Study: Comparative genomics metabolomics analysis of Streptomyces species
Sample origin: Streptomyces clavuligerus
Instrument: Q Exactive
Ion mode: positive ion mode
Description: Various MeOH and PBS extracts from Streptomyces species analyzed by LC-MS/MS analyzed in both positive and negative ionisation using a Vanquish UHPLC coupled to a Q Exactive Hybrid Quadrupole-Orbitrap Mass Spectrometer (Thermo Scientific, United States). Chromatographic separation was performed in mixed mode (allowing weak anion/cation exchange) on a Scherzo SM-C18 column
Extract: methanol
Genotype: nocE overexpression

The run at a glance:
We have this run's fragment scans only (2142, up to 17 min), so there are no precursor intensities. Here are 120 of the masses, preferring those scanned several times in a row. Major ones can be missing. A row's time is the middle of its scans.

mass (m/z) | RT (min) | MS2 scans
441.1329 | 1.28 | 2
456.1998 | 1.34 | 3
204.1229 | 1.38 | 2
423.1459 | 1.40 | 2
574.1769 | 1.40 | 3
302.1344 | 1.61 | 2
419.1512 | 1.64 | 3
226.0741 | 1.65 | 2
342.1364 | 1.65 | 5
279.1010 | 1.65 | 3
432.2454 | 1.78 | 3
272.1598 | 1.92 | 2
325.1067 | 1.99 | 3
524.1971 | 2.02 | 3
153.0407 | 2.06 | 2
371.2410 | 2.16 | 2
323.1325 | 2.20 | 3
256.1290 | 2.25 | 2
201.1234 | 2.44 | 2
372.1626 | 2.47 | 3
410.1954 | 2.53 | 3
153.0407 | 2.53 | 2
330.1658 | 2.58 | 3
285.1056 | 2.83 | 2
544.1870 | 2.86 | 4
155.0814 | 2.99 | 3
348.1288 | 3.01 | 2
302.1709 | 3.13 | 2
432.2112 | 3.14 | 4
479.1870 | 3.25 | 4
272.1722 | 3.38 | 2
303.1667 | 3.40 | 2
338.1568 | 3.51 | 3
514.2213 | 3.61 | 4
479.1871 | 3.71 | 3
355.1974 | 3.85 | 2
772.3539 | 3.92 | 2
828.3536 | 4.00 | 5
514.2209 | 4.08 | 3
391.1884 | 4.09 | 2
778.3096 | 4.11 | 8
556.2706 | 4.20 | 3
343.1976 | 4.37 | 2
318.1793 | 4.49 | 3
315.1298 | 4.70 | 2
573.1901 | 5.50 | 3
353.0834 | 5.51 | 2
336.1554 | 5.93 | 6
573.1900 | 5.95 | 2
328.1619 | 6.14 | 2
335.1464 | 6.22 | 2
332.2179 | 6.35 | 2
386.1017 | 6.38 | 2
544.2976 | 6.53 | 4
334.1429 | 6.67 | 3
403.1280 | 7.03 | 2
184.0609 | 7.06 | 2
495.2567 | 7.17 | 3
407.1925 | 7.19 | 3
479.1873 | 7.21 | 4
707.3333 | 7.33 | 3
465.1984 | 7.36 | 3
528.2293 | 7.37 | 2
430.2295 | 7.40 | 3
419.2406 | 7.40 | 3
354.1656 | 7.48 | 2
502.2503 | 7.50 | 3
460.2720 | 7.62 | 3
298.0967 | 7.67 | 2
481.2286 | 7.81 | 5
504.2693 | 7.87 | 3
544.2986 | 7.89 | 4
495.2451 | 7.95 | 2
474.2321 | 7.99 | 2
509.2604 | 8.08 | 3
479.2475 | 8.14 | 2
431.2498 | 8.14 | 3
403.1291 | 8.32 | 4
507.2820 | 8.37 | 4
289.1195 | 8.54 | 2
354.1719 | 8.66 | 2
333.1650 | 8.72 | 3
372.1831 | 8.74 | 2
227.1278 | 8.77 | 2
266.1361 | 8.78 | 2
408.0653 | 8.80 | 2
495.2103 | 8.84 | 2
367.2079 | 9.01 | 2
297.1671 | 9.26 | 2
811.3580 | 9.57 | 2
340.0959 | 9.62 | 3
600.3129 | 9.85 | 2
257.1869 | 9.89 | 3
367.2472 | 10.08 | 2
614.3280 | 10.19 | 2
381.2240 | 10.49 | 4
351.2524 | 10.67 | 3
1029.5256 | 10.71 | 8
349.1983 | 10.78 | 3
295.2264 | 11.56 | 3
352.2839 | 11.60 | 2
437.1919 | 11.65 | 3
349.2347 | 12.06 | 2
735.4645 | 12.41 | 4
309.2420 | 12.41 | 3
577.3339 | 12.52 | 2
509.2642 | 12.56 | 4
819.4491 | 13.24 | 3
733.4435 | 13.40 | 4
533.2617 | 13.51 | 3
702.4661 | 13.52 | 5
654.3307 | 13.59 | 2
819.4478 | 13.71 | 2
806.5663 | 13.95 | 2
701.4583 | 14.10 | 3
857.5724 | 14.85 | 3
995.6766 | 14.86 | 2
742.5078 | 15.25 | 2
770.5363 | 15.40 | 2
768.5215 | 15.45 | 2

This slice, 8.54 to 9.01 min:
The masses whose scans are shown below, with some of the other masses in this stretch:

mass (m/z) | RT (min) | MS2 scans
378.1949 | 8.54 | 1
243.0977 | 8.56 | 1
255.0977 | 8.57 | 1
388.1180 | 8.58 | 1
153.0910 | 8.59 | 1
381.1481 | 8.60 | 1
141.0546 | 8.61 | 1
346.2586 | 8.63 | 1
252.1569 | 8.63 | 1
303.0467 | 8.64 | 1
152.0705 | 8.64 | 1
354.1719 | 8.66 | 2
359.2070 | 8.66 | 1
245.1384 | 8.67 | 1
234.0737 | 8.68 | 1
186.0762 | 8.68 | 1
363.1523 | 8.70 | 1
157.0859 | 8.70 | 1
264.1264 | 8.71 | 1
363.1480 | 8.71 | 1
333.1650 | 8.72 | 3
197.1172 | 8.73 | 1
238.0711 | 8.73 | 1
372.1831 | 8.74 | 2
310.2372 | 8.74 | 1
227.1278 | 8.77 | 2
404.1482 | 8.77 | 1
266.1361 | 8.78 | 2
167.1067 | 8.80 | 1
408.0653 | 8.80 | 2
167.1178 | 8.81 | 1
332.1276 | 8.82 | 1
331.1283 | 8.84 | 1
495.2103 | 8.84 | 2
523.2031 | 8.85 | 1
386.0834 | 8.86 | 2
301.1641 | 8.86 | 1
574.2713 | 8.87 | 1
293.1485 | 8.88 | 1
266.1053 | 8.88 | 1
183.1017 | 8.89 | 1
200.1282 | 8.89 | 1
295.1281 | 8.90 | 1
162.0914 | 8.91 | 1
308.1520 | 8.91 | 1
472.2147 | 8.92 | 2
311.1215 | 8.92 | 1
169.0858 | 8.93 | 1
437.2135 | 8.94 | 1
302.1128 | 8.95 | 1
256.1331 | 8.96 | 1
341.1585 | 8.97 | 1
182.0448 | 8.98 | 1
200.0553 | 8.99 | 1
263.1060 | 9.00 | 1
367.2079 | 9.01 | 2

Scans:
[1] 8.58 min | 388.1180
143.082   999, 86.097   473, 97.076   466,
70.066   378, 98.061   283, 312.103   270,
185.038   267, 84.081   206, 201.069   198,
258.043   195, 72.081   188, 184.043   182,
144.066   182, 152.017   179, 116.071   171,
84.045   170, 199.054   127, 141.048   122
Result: Likely formula C15H21N3O7S ([M+H]+, ion C15H22N3O7S+).
Fragment ions:
  312.103: C13H18N3O4S+ (loss of C2H4O3)
  258.043: C10H12NO5S+
  201.069: C8H13N2O2S+
  199.054: C8H11N2O2S+
  185.038: C7H9N2O2S+
  184.043: C8H10NO2S+
  152.017: C7H6NOS+
  144.066: C6H10NO3+
  143.082: C6H11N2O2+
  141.048: C6H9N2S+
  116.071: C5H10NO2+
  98.061: C5H8NO+
  97.076: C5H9N2+
  86.097: C5H12N+
  84.081: C5H10N+
  84.045: C4H6NO+
  72.081: C4H10N+
  70.066: C4H8N+

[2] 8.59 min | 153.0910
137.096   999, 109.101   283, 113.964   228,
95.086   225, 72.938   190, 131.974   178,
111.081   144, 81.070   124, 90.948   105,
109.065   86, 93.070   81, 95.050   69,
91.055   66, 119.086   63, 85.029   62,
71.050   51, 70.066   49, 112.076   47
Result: The ion is C9H13O2+.

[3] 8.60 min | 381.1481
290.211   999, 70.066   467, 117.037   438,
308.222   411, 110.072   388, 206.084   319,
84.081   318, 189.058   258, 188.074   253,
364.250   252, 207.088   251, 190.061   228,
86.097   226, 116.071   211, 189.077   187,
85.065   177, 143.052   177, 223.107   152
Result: Small ions: 116.071 C5H10NO2+, 110.072 C5H8N3+, 86.097 C5H12N+, 85.065 C5H9O+, 84.081 C5H10N+, 70.066 C4H8N+.

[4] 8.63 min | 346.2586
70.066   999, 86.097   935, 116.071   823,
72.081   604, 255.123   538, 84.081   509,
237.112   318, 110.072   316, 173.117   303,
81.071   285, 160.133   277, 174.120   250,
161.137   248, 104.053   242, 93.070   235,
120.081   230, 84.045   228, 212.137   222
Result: Ion formula probably C18H36NO5+.
Fragment ions:
  173.117: C9H17O3+
  160.133: C8H18NO2+
  120.081: C8H10N+
  116.071: C5H10NO2+
  93.070: C7H9+
  86.097: C5H12N+
  84.081: C5H10N+
  84.045: C4H6NO+
  81.071: C6H9+
  72.081: C4H10N+
  70.066: C4H8N+

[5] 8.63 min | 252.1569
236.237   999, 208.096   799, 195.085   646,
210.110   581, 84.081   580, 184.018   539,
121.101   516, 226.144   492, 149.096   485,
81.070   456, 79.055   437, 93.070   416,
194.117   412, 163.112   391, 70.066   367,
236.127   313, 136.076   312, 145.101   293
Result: The ion is C12H23NNaO3+. Another ion of the same compound would help confirm this.
Fragment ions:
  210.110: C9H17NNaO3+ (loss of C3H6)
  163.112: C11H15O+
  149.096: C10H13O+
  145.101: C11H13+
  136.076: C8H10NO+
  121.101: C9H13+
  93.070: C7H9+
  84.081: C5H10N+
  81.070: C6H9+
  79.055: C6H7+
  70.066: C4H8N+

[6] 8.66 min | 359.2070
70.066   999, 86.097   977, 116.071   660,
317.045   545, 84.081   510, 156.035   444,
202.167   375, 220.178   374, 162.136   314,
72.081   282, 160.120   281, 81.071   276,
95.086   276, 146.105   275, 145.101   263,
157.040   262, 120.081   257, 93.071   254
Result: Small ions: 145.101 C11H13+, 120.081 C8H10N+, 116.071 C5H10NO2+, 95.086 C7H11+, 93.071 C7H9+, 86.097 C5H12N+, 84.081 C5H10N+, 81.071 C6H9+.

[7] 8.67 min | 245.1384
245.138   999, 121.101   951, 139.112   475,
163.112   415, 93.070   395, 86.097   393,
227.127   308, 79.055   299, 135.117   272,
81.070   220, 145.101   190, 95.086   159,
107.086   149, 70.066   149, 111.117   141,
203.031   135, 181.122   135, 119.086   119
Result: Mass differences fit CH2O2 + H2O to 181.122. Small ions: 139.112 C9H15O+, 135.117 C10H15+, 121.101 C9H13+, 111.117 C8H15+, 107.086 C8H11+, 95.086 C7H11+, 93.070 C7H9+, 86.097 C5H12N+, 81.070 C6H9+, 79.055 C6H7+, 70.066 C4H8N+.

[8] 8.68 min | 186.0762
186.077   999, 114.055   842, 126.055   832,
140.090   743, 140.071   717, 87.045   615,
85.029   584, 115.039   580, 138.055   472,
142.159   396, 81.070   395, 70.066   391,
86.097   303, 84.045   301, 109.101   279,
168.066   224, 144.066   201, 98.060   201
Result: The ion is C8H12NO4+. A better scan would help confirm this.
Fragment ions:
  186.077: precursor
  168.066: C8H10NO3+ (loss of H2O)
  144.066: C6H10NO3+ (loss of C2H2O)
  140.071: C7H10NO2+ (loss of CH2O2)
  138.055: C7H8NO2+ (loss of CH4O2)
  126.055: C6H8NO2+ (loss of C2H4O2)
  115.039: C5H7O3+ (loss of C3H5NO)
  114.055: C5H8NO2+ (loss of C3H4O2)
  98.060: C5H8NO+ (loss of C3H4O3)
  87.045: C4H7O2+ (loss of C4H5NO2)
  86.097: C5H12N+ (loss of C3O4)
  85.029: C4H5O2+
  84.045: C4H6NO+
  81.070: C6H9+
  70.066: C4H8N+

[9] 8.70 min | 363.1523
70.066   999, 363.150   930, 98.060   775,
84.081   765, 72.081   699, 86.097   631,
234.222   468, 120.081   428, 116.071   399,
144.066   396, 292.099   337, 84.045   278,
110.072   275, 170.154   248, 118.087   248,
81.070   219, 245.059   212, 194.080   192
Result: Small ions: 170.154 C10H20NO+, 144.066 C6H10NO3+, 120.081 C8H10N+, 118.087 C5H12NO2+, 116.071 C5H10NO2+, 110.072 C5H8N3+, 98.060 C5H8NO+, 86.097 C5H12N+, 84.081 C5H10N+, 84.045 C4H6NO+, 81.070 C6H9+.

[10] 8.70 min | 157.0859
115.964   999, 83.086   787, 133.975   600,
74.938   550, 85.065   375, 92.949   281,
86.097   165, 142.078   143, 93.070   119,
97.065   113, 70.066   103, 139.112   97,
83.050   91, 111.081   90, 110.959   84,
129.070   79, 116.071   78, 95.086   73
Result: Mass differences fit C2H4O2 to 97.065, CH2O2 + H2O to 93.070, C2H2O3 to 83.086. Small ions: 116.071 C5H10NO2+, 111.081 C7H11O+, 97.065 C6H9O+, 95.086 C7H11+, 93.070 C7H9+, 85.065 C5H9O+, 83.086 C6H11+, 83.050 C5H7O+.

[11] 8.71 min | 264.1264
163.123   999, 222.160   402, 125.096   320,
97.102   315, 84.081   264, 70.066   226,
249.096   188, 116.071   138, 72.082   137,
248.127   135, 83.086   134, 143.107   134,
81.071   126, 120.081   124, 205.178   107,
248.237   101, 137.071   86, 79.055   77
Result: Ion formula probably C11H22NO4S+. This spectrum alone may not be enough to confirm it. Some main peaks are unassigned, so the spectrum may be mixed.

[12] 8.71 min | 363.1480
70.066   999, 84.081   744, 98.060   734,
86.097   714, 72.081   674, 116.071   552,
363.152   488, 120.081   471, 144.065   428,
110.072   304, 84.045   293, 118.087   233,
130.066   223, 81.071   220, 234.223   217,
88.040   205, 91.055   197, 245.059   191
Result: Small ions: 130.066 C9H8N+, 120.081 C8H10N+, 118.087 C5H12NO2+, 116.071 C5H10NO2+, 110.072 C5H8N3+, 98.060 C5H8NO+, 86.097 C5H12N+, 84.081 C5H10N+, 81.071 C6H9+, 72.081 C4H10N+.

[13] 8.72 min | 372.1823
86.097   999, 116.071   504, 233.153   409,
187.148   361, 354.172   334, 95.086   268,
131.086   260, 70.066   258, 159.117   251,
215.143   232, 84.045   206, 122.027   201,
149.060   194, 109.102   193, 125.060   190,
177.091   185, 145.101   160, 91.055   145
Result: Ion formula probably C21H26NO5+.
Fragment ions:
  233.153: C15H21O2+
  215.143: C15H19O+
  187.148: C14H19+
  177.091: C11H13O2+
  159.117: C12H15+
  149.060: C9H9O2+
  145.101: C11H13+
  131.086: C10H11+
  125.060: C7H9O2+
  116.071: C5H10NO2+
  109.102: C8H13+
  95.086: C7H11+
  91.055: C7H7+
  86.097: C5H12N+
  84.045: C4H6NO+
  70.066: C4H8N+

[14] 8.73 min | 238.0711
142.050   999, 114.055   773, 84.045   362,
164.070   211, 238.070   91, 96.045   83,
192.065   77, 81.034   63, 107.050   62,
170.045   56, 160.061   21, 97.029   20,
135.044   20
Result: Tentatively O=C(CN1C(=O)CCC1C(=O)O)c1ccco1 (C11H11NO5, [M+H]+). Likely class: Carboxylic acids and derivatives.
Fragment ions:
  238.070: precursor
  192.065: C10H10NO3+ (loss of CH2O2)
  170.045: C7H8NO4+ (loss of C4H4O)
  164.070: C9H10NO2+ (loss of C2H2O3)
  142.050: C6H8NO3+ (loss of C5H4O2)
  114.055: C5H8NO2+
  107.050: C7H7O+
  96.045: C5H6NO+
  84.045: C4H6NO+
  81.034: C5H5O+
Structure candidates for C11H11NO5 [M+H]+, most likely first:
  0.68 O=C(CN1C(=O)CCC1C(=O)O)c1ccco1
  0.32 other

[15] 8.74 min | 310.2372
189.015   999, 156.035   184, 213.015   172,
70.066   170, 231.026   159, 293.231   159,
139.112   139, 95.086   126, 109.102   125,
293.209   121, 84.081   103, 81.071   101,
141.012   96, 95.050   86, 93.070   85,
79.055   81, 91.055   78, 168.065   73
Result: Ion formula probably C18H32NO3+. Some main peaks are unassigned, so the spectrum may be mixed.

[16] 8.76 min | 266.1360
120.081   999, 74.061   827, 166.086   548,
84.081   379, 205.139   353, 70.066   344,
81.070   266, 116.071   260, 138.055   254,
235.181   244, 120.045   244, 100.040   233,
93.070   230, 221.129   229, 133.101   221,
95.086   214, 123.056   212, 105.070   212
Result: Ion formula probably C12H21NNaO4+. A better scan would help confirm this.
Fragment ions:
  166.086: C9H12NO2+
  138.055: C7H8NO2+
  133.101: C10H13+
  120.081: C8H10N+
  120.045: C7H6NO+
  116.071: C5H10NO2+
  105.070: C8H9+
  100.040: C4H6NO2+
  95.086: C7H11+
  93.070: C7H9+
  84.081: C5H10N+
  81.070: C6H9+
  74.061: C3H8NO+
  70.066: C4H8N+

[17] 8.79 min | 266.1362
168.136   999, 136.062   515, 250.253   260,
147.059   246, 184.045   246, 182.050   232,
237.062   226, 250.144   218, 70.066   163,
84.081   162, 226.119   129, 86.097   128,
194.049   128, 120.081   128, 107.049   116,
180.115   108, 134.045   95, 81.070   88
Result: Ion formula probably C12H21NNaO4+. A better scan would help confirm this.

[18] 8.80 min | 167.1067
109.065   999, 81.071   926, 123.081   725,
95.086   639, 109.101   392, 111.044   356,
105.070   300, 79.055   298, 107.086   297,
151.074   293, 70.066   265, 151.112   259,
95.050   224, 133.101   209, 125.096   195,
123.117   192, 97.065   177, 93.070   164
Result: Mass differences fit C2H2O to 125.096, CO2 to 123.117, C4H8 to 111.044, C2H4O2 to 107.086. Small ions: 151.112 C10H15O+, 133.101 C10H13+, 125.096 C8H13O+, 123.117 C9H15+, 123.081 C8H11O+, 111.044 C6H7O2+, 109.101 C8H13+, 109.065 C7H9O+, 107.086 C8H11+, 105.070 C8H9+, 97.065 C6H9O+, 95.086 C7H11+, 95.050 C6H7O+, 93.070 C7H9+, 81.071 C6H9+, 79.055 C6H7+.

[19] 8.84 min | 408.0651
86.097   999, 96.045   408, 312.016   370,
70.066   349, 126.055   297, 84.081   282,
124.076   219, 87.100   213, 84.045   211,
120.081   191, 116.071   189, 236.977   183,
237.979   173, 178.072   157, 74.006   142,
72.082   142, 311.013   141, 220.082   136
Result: Small ions: 126.055 C6H8NO2+, 124.076 C7H10NO+, 120.081 C8H10N+, 116.071 C5H10NO2+, 96.045 C5H6NO+, 86.097 C5H12N+, 84.081 C5H10N+, 84.045 C4H6NO+, 70.066 C4H8N+.

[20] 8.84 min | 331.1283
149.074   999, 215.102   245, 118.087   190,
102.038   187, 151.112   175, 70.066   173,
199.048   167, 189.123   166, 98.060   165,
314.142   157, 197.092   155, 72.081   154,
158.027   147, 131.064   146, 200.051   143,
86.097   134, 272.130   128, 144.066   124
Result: Ion formula probably C17H19N2O5+. Another ion of the same compound would help confirm this.

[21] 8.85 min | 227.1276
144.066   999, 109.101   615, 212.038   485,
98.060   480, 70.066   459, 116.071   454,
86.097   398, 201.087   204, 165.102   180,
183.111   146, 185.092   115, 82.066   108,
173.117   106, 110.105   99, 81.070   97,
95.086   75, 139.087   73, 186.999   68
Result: Small ions: 173.117 C9H17O3+, 165.102 C9H13N2O+, 109.101 C8H13+, 95.086 C7H11+, 86.097 C5H12N+, 82.066 C5H8N+, 81.070 C6H9+, 70.066 C4H8N+.

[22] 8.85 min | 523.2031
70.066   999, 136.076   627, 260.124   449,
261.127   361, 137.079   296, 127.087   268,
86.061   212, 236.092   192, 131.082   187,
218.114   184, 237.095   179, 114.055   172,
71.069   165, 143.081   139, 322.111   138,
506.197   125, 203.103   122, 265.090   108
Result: Likely formula C23H30N4O10 ([M+H]+, ion C23H31N4O10+).
Fragment ions:
  261.127: C19H17O+
  260.124: C10H18N3O5+
  236.092: C12H14NO4+
  218.114: C8H16N3O4+
  203.103: C8H15N2O4+
  143.081: C6H11N2O2+
  136.076: C8H10NO+
  131.082: C5H11N2O2+
  127.087: C6H11N2O+
  114.055: C5H8NO2+
  86.061: C4H8NO+
  70.066: C4H8N+
Structure candidates for C23H30N4O10 [M+H]+, most likely first:
  0.18 O=C(O)CCC(=O)NC(Cc1ccc(O)cc1)C(=O)NCC(=O)N1CCCC1C(=O)NC(CO)C(=O)O (in silico)
  0.82 other

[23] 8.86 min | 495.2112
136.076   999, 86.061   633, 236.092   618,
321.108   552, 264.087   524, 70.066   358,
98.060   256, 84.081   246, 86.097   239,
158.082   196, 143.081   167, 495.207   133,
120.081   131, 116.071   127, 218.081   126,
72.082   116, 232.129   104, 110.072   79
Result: Small ions: 158.082 C7H12NO3+, 143.081 C6H11N2O2+, 136.076 C8H10NO+, 120.081 C8H10N+, 116.071 C5H10NO2+, 110.072 C5H8N3+, 98.060 C5H8NO+, 86.097 C5H12N+, 86.061 C4H8NO+, 84.081 C5H10N+. Candidate ion formulas, none certain: C27H31N2O7+, score 0.17.

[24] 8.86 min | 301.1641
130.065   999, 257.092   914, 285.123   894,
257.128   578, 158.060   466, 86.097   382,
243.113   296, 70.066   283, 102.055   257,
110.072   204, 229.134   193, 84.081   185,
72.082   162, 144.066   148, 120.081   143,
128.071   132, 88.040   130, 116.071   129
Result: Small ions: 158.060 C10H8NO+, 130.065 C9H8N+, 128.071 C6H10NO2+, 120.081 C8H10N+, 116.071 C5H10NO2+, 110.072 C5H8N3+, 102.055 C4H8NO2+, 88.040 C3H6NO2+, 86.097 C5H12N+, 84.081 C5H10N+, 70.066 C4H8N+.

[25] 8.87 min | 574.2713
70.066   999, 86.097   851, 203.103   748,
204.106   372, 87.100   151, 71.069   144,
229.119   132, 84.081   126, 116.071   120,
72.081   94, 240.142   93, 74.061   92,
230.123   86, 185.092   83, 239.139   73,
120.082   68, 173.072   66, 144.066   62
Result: Small ions: 144.066 C6H10NO3+, 120.082 C8H10N+, 116.071 C5H10NO2+, 86.097 C5H12N+, 84.081 C5H10N+, 74.061 C3H8NO+, 72.081 C4H10N+.

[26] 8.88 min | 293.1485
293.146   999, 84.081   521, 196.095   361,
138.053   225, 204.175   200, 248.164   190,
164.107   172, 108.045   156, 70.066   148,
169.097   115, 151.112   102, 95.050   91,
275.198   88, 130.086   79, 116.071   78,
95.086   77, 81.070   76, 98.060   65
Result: Mass differences fit C5H7NO3 to 164.107. Small ions: 169.097 C8H13N2O2+, 164.107 C10H14NO+, 151.112 C10H15O+, 130.086 C6H12NO2+, 116.071 C5H10NO2+, 108.045 C6H6NO+, 98.060 C5H8NO+, 95.086 C7H11+, 95.050 C6H7O+, 84.081 C5H10N+, 81.070 C6H9+, 70.066 C4H8N+.

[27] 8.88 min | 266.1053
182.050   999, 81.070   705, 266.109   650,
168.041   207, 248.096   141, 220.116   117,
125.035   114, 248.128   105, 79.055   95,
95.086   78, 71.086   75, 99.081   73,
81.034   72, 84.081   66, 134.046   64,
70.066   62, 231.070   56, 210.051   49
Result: Mass differences fit H2O to 248.096. Candidate ion formulas, none certain: C13H17ClN3O+, score 0.57; C12H17N3O2P+, score 0.16. If right, neutral C13H16ClN3O, [M+H]+. If C13H17ClN3O+: peaks explained: 248.096 C13H15ClN3+, 99.081 C6H11O+, 95.086 C7H11+, 84.081 C5H10N+, 81.070 C6H9+, 81.034 C5H5O+, 79.055 C6H7+, 71.086 C5H11+, 70.066 C4H8N+.

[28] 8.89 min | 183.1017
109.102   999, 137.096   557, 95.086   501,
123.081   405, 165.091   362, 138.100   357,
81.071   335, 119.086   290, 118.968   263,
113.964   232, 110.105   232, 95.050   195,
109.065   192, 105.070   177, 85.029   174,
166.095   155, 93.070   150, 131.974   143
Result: The ion is C10H15O3+. A better scan would help confirm this.
Fragment ions:
  165.091: C10H13O2+ (loss of H2O)
  137.096: C9H13O+ (loss of CH2O2)
  123.081: C8H11O+ (loss of C2H4O2)
  119.086: C9H11+ (loss of CH2O2 + H2O)
  109.102: C8H13+ (loss of C2H2O3)
  109.065: C7H9O+ (loss of C3H6O2)
  105.070: C8H9+ (loss of C2H6O3)
  95.086: C7H11+ (loss of C3H4O3)
  95.050: C6H7O+ (loss of C4H8O2)
  93.070: C7H9+ (loss of C3H6O3)
  85.029: C4H5O2+ (loss of C6H10O)
  81.071: C6H9+

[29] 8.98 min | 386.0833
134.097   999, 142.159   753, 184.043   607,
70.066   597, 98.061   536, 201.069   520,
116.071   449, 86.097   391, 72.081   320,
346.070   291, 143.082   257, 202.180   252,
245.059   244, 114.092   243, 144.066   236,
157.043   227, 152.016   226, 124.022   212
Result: Small ions: 144.066 C6H10NO3+, 143.082 C6H11N2O2+, 142.159 C9H20N+, 134.097 C9H12N+, 116.071 C5H10NO2+, 114.092 C6H12NO+, 98.061 C5H8NO+, 86.097 C5H12N+. Candidate ion formulas, none certain: C15H20N3O5S2+, score 0.44.

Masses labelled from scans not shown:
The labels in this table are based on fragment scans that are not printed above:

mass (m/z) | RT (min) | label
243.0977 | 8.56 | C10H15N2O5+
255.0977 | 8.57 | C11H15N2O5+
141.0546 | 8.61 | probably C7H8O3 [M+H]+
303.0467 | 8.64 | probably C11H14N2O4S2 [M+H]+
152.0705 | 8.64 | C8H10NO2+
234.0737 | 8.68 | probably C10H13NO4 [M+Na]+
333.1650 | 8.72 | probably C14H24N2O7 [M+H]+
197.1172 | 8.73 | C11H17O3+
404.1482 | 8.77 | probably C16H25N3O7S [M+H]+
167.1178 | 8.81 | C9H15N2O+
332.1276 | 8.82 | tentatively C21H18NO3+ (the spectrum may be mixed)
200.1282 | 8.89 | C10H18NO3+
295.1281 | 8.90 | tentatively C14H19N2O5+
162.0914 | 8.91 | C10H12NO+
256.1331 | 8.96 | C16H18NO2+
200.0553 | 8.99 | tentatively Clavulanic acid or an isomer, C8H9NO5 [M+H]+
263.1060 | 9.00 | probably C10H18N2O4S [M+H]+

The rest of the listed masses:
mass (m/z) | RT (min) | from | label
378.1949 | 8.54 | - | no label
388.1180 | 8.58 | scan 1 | probably C15H21N3O7S [M+H]+
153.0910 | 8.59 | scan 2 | probably C9H13O2+
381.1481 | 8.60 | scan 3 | no label
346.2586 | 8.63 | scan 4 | tentatively C18H36NO5+
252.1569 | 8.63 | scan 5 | probably C12H23NNaO3+
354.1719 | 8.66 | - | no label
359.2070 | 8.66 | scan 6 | no label
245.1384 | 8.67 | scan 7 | no label
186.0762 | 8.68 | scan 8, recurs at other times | probably C8H12NO4+ (perhaps background, or a peak's tail)
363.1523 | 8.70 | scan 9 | no label
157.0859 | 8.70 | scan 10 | no label
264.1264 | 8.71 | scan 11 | tentatively C11H22NO4S+ (the spectrum may be mixed)
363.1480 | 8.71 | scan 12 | no label
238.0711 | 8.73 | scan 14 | tentatively O=C(CN1C(=O)CCC1C(=O)O)c1ccco1, C11H11NO5 [M+H]+
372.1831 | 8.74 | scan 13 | tentatively C21H26NO5+
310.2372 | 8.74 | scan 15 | tentatively C18H32NO3+ (the spectrum may be mixed)
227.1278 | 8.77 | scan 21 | no label
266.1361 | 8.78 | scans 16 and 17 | tentatively C12H21NNaO4+
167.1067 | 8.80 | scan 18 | no label
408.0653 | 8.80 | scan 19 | no label
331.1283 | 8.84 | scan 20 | tentatively C17H19N2O5+
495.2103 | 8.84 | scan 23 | no label
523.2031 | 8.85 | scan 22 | probably C23H30N4O10 [M+H]+
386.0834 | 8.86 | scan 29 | no label
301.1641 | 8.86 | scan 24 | no label
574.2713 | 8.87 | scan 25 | no label
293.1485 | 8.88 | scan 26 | no label
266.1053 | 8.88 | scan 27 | no label
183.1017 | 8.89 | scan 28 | probably C10H15O3+
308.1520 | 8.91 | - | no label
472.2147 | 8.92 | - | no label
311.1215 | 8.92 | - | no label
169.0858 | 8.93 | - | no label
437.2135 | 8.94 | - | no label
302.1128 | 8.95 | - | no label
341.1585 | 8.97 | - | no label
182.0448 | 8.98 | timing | probably [M+H-H2O]+ of the molecule that gives 200.0553 (tentatively Clavulanic acid or an isomer)
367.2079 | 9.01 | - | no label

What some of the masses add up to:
- At 8.99 min, 2 masses probably come from one molecule, tentatively Clavulanic acid or an isomer (C8H9NO5): 200.0553 [M+H]+ and 182.0448 [M+H-H2O]+.